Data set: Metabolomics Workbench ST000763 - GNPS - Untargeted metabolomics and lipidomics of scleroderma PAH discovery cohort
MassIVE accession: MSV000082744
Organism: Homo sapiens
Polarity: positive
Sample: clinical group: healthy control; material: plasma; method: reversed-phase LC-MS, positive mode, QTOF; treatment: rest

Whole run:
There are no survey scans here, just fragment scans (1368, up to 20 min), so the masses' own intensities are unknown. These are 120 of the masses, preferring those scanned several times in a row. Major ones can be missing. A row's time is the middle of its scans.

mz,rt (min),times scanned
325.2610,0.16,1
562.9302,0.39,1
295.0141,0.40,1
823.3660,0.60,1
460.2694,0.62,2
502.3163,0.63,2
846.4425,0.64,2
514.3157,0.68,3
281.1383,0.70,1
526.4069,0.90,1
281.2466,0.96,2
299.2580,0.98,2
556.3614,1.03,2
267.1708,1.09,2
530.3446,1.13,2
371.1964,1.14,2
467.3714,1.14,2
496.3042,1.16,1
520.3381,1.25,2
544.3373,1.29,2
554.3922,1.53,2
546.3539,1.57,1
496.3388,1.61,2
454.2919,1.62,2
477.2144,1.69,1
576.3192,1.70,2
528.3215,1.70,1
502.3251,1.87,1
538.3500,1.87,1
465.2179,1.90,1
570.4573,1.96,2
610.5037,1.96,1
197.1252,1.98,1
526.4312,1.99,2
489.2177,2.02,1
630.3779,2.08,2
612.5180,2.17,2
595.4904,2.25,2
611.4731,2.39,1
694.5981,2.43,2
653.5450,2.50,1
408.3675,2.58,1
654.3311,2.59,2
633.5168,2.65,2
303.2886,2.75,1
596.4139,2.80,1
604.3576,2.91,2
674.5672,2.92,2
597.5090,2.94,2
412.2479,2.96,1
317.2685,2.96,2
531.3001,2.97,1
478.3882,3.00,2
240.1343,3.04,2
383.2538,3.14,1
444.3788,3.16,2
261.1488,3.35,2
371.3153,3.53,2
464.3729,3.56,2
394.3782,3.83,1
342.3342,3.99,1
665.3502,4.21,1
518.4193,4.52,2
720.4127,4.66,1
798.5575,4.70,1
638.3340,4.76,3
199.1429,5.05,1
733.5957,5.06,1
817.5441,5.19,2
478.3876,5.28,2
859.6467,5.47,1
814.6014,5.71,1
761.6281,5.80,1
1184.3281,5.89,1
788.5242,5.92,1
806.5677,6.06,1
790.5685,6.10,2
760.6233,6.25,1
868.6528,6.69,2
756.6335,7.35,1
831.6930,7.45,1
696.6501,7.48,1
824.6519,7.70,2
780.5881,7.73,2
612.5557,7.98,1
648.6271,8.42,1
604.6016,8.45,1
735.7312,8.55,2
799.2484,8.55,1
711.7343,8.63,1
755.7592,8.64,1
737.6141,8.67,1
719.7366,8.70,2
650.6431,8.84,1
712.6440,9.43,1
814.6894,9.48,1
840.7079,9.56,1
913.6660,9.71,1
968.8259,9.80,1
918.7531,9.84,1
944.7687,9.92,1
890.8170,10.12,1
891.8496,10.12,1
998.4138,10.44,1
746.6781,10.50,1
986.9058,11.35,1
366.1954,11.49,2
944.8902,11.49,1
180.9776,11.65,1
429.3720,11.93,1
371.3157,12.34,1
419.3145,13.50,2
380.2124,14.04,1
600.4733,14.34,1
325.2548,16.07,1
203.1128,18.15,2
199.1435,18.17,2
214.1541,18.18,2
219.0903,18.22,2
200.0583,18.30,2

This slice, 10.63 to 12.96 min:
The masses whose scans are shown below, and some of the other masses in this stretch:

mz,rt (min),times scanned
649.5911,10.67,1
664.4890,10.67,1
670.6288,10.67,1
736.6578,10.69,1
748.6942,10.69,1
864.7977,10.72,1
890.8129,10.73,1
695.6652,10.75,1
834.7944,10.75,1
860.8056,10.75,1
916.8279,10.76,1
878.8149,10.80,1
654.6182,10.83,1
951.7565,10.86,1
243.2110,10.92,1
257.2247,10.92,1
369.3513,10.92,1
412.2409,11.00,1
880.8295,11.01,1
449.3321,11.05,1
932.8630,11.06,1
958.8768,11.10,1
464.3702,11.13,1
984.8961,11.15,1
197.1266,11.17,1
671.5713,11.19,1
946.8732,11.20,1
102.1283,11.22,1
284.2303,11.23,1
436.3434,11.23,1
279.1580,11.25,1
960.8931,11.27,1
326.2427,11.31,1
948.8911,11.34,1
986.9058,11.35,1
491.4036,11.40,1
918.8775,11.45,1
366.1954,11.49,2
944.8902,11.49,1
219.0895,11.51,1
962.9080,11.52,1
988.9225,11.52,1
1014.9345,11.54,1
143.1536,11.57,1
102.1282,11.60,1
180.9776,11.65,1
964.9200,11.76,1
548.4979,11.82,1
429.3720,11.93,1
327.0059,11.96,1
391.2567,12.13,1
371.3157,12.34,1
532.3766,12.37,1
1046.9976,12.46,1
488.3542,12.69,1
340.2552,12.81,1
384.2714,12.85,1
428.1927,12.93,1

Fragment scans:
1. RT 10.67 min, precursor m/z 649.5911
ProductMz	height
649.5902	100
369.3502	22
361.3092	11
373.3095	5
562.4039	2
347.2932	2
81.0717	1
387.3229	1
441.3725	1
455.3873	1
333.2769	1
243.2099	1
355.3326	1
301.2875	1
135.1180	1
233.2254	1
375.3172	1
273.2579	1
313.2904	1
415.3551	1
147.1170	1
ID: Tentatively the lipid CE 18:2 (C45H76O2, [M+H]+). (p = 0.57).
Peak assignments: 649.5902 C45H77O2+ (precursor); 455.3873 C31H51O2+ (C14H26 lost); 441.3725 C30H49O2+; 373.3095 C25H41O2+; 369.3502 C27H45+; 361.3092 C24H41O2+; 347.2932 C23H39O2+; 243.2099 C18H27+

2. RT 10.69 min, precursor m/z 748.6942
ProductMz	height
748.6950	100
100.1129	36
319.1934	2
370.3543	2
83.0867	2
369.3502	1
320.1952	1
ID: Ion formula probably C51H90NO2+. (p = 0.43)

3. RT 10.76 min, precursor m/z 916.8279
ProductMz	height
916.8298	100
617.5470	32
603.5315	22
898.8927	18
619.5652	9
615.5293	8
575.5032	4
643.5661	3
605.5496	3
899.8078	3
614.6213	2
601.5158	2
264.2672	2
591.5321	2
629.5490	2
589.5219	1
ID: Ion formula probably C58H108NO6+. The selected precursor is its M+2 isotope peak.

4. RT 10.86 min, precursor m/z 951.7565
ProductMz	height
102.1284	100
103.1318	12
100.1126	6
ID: Fragments with one fitting formula: 102.1284 C6H16N+, 100.1126 C6H14N+. No formula scored well. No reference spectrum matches.

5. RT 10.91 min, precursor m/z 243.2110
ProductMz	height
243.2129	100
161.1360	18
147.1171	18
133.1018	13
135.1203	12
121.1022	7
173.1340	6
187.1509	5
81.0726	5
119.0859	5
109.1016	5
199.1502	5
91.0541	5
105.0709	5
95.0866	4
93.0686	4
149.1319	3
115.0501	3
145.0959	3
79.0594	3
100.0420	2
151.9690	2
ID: Fragments with one fitting formula: 149.1319 C11H17+, 147.1171 C11H15+, 133.1018 C10H13+, 121.1022 C9H13+, 119.0859 C9H11+, 109.1016 C8H13+, 105.0709 C8H9+, 95.0866 C7H11+, 91.0541 C7H7+. No formula scored well. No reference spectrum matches.

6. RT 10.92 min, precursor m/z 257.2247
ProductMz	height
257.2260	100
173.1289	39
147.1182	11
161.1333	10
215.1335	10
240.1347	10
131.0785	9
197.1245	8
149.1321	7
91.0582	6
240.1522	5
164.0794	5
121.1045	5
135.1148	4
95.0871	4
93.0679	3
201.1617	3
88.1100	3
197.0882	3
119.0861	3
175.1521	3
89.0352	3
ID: The ion is C19H29+. This scan alone may not settle the call.

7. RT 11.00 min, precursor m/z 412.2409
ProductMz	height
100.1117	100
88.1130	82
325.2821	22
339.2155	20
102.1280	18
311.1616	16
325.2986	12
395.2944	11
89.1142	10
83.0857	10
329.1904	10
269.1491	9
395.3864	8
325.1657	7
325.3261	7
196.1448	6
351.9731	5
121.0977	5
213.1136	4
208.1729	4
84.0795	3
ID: Fragments with one fitting formula: 102.1280 C6H16N+, 100.1117 C6H14N+, 88.1130 C5H14N+, 83.0857 C6H11+. No formula scored well. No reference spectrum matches.

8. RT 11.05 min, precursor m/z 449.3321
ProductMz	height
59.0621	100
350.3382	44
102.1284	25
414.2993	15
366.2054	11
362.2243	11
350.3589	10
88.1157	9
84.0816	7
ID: Fragments with one fitting formula: 102.1284 C6H16N+, 84.0816 C5H10N+. No formula scored well. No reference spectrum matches.

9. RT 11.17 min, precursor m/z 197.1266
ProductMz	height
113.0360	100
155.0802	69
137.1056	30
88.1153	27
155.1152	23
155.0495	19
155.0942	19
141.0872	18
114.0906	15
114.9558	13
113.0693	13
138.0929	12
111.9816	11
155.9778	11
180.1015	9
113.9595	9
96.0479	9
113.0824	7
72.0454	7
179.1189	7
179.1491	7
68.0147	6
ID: Losses from the precursor: C3H6 to 155.0802, C2H4O2 to 137.1056. Fragments with one fitting formula: 72.0454 C3H6NO+. No formula scored well. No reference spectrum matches.

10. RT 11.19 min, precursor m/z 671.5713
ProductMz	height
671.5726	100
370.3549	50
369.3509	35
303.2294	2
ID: Ion formula probably C45H76NaO2+.

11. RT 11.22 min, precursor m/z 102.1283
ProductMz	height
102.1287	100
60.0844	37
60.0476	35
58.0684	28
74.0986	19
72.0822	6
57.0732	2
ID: Ion formula probably C6H16N+. Some main peaks are unassigned, so the spectrum may be mixed.

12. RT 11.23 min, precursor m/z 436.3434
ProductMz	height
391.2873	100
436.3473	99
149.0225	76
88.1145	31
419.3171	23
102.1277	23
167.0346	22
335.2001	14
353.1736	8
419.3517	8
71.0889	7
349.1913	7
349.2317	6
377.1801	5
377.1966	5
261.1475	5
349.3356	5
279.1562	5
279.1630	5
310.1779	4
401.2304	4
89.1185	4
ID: Losses from the precursor: NH3 to 419.3171, C2H7N to 391.2873. Fragments with one fitting formula: 102.1277 C6H16N+. No formula scored well. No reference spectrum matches.

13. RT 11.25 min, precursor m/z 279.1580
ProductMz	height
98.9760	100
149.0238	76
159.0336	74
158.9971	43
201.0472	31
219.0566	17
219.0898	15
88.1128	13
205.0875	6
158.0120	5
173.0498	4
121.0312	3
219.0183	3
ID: Likely calcium adduct ion: CaC10H27N2O4+. (p = 0.73)

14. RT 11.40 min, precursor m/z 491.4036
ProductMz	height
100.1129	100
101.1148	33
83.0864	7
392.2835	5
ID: Fragments with one fitting formula: 100.1129 C6H14N+, 83.0864 C6H11+. No formula scored well. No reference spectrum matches.

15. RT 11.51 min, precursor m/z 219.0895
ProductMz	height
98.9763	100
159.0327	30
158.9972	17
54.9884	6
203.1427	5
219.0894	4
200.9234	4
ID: Reads as metal adduct ion. (p = 0.71)

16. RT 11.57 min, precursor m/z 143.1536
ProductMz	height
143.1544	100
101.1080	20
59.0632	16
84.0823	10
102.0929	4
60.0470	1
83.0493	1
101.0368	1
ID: C8H19N2+; most likely C8H18N2 as [M+H]+. No structure assigned.

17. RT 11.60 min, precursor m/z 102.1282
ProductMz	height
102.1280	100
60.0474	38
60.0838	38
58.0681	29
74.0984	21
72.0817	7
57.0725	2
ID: Ion formula probably C6H16N+. Some main peaks are unassigned, so the spectrum may be mixed.

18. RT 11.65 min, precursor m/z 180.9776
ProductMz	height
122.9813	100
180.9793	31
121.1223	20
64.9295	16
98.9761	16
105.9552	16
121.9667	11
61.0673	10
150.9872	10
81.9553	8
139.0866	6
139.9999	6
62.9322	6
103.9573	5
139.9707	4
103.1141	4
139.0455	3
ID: Reads as inorganic or metal-containing ion. (p = 0.80)

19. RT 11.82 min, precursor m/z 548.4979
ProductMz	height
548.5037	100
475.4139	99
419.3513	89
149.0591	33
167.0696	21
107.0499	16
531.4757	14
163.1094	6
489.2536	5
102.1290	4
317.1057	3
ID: Likely Irganox 1076, CCCCCCCCCCCCCCCCCCOC(=O)CCc1cc(C(C)(C)C)c(O)c(C(C)(C)C)c1 or a close isomer (C35H62O3, [M+NH4]+). (p = 0.87). Likely class: Fatty Acyls.
Peak assignments: 548.5037 C35H66NO3+ (precursor); 531.4757 C35H63O3+ (NH3 lost); 475.4139 C31H55O3+ (C4H11N lost); 419.3513 C27H47O3+ (C8H19N lost); 167.0696 C9H11O3+; 149.0591 C9H9O2+; 107.0499 C7H7O+
Ranked candidates for C35H62O3 [M+NH4]+: Irganox 1076, CCCCCCCCCCCCCCCCCCOC(=O)CCc1cc(C(C)(C)C)c(O)c(C(C)(C)C)c1: 39%; octadecyl 3-(2,3-ditert-butyl-4-hydroxyphenyl)propanoate, CCCCCCCCCCCCCCCCCCOC(=O)CCc1ccc(O)c(C(C)(C)C)c1C(C)(C)C: 3%; other: 58%

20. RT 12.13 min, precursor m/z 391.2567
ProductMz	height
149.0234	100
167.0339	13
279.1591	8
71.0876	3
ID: Ranked ion formulas (unconfirmed): C22H35N2O4+ 0.27. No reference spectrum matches.

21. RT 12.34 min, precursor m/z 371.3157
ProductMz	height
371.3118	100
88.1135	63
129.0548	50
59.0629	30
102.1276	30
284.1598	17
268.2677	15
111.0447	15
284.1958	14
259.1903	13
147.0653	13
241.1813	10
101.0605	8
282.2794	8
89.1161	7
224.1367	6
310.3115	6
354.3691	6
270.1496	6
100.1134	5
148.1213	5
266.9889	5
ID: Ion formula probably C22H43O4+.

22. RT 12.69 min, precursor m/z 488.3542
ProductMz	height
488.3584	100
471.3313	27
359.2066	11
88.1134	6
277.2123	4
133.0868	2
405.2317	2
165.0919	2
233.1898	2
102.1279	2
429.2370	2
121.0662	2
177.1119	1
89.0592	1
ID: [M+NH4]+ of C26H46O7; a weak lead is CC(C)(C)CC(C)(C)c1ccc(OCCOCCOCCOCCOCCOCCO)cc1 or something close to it. (p = 0.53). Likely class: Benzene and substituted derivatives.
Peak assignments: 488.3584 C26H50NO7+ (precursor); 471.3313 C26H47O7+ (NH3 lost); 359.2066 C18H31O7+ (C8H19N lost); 233.1898 C16H25O+; 165.0919 C10H13O2+
Ranked candidates for C26H46O7 [M+NH4]+: CC(C)(C)CC(C)(C)c1ccc(OCCOCCOCCOCCOCCOCCO)cc1: 44%; other: 56%

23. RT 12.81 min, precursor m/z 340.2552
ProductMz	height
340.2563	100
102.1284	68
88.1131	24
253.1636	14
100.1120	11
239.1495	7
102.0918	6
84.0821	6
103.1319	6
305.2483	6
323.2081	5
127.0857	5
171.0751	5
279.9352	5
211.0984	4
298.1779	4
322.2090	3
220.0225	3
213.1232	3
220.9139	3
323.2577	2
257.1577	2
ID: Fragments with one fitting formula: 102.1284 C6H16N+, 102.0918 C5H12NO+, 100.1120 C6H14N+, 88.1131 C5H14N+. No formula scored well. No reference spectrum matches.

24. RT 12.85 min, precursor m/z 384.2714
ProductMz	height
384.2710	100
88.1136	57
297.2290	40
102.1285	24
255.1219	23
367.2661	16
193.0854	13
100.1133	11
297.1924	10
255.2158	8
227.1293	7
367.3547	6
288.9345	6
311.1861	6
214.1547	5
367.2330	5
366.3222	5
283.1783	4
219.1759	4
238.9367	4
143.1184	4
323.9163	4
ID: Fragments with one fitting formula: 143.1184 C7H15N2O+, 102.1285 C6H16N+. No formula scored well. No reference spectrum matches.

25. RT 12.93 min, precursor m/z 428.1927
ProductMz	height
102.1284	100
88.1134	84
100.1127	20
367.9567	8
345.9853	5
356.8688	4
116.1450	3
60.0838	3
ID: Fragments with one fitting formula: 102.1284 C6H16N+, 100.1127 C6H14N+. No formula scored well. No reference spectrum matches.

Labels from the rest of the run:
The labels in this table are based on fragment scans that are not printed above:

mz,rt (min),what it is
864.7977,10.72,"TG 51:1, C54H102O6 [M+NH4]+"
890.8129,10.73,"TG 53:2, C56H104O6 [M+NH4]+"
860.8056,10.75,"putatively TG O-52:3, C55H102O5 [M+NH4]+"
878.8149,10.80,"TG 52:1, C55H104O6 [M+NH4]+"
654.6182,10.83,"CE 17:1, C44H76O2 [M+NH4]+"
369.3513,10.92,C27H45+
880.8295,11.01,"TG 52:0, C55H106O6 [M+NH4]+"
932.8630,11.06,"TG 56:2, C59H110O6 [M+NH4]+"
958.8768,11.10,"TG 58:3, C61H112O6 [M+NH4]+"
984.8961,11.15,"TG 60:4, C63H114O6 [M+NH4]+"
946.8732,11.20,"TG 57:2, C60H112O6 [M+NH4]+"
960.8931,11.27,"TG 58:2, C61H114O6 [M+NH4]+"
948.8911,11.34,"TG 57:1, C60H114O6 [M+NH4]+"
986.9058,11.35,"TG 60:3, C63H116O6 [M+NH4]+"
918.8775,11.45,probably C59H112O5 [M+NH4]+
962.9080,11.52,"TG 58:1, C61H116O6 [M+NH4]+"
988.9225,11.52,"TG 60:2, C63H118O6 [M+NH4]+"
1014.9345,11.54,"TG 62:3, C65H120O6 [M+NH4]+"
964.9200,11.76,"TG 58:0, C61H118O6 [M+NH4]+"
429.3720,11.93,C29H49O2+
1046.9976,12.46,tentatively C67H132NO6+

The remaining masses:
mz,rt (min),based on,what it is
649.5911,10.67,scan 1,"tentatively CE 18:2, C45H76O2 [M+H]+"
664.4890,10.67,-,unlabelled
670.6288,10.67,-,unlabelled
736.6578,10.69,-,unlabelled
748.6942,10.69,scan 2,tentatively C51H90NO2+
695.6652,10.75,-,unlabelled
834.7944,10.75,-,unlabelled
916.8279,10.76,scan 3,perhaps an isotope peak of C58H108NO6+
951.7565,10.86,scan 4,unlabelled
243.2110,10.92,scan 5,unlabelled
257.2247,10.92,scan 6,probably C19H29+
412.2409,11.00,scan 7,unlabelled
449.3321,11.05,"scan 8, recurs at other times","unlabelled (perhaps background, or a peak's tail)"
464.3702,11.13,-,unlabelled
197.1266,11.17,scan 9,unlabelled
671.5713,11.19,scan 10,tentatively C45H76NaO2+
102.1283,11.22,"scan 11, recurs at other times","tentatively C6H16N+ (the spectrum may be mixed) (perhaps background, or a peak's tail)"
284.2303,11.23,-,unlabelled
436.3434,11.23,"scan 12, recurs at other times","unlabelled (perhaps background, or a peak's tail)"
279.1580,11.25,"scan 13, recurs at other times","probably a calcium adduct ion (perhaps background, or a peak's tail)"
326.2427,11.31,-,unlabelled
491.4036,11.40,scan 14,unlabelled
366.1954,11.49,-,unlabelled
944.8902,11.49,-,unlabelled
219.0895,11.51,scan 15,probably a metal adduct ion
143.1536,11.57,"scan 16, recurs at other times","probably C8H18N2 [M+H]+ (perhaps background, or a peak's tail)"
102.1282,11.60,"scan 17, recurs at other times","tentatively C6H16N+ (the spectrum may be mixed) (perhaps background, or a peak's tail)"
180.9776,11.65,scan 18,probably an inorganic or metal-containing ion
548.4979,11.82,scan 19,"likely Irganox 1076 or an isomer, C35H62O3 [M+NH4]+, usually a lab contaminant"
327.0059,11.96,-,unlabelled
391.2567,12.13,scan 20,unlabelled
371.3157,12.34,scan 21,tentatively C22H43O4+
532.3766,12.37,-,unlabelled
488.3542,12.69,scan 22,"tentatively CC(C)(C)CC(C)(C)c1ccc(OCCOCCOCCOCCOCCOCCO)cc1 or an isomer, C26H46O7 [M+NH4]+, usually a lab contaminant"
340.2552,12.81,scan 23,unlabelled
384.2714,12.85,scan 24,unlabelled
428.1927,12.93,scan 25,unlabelled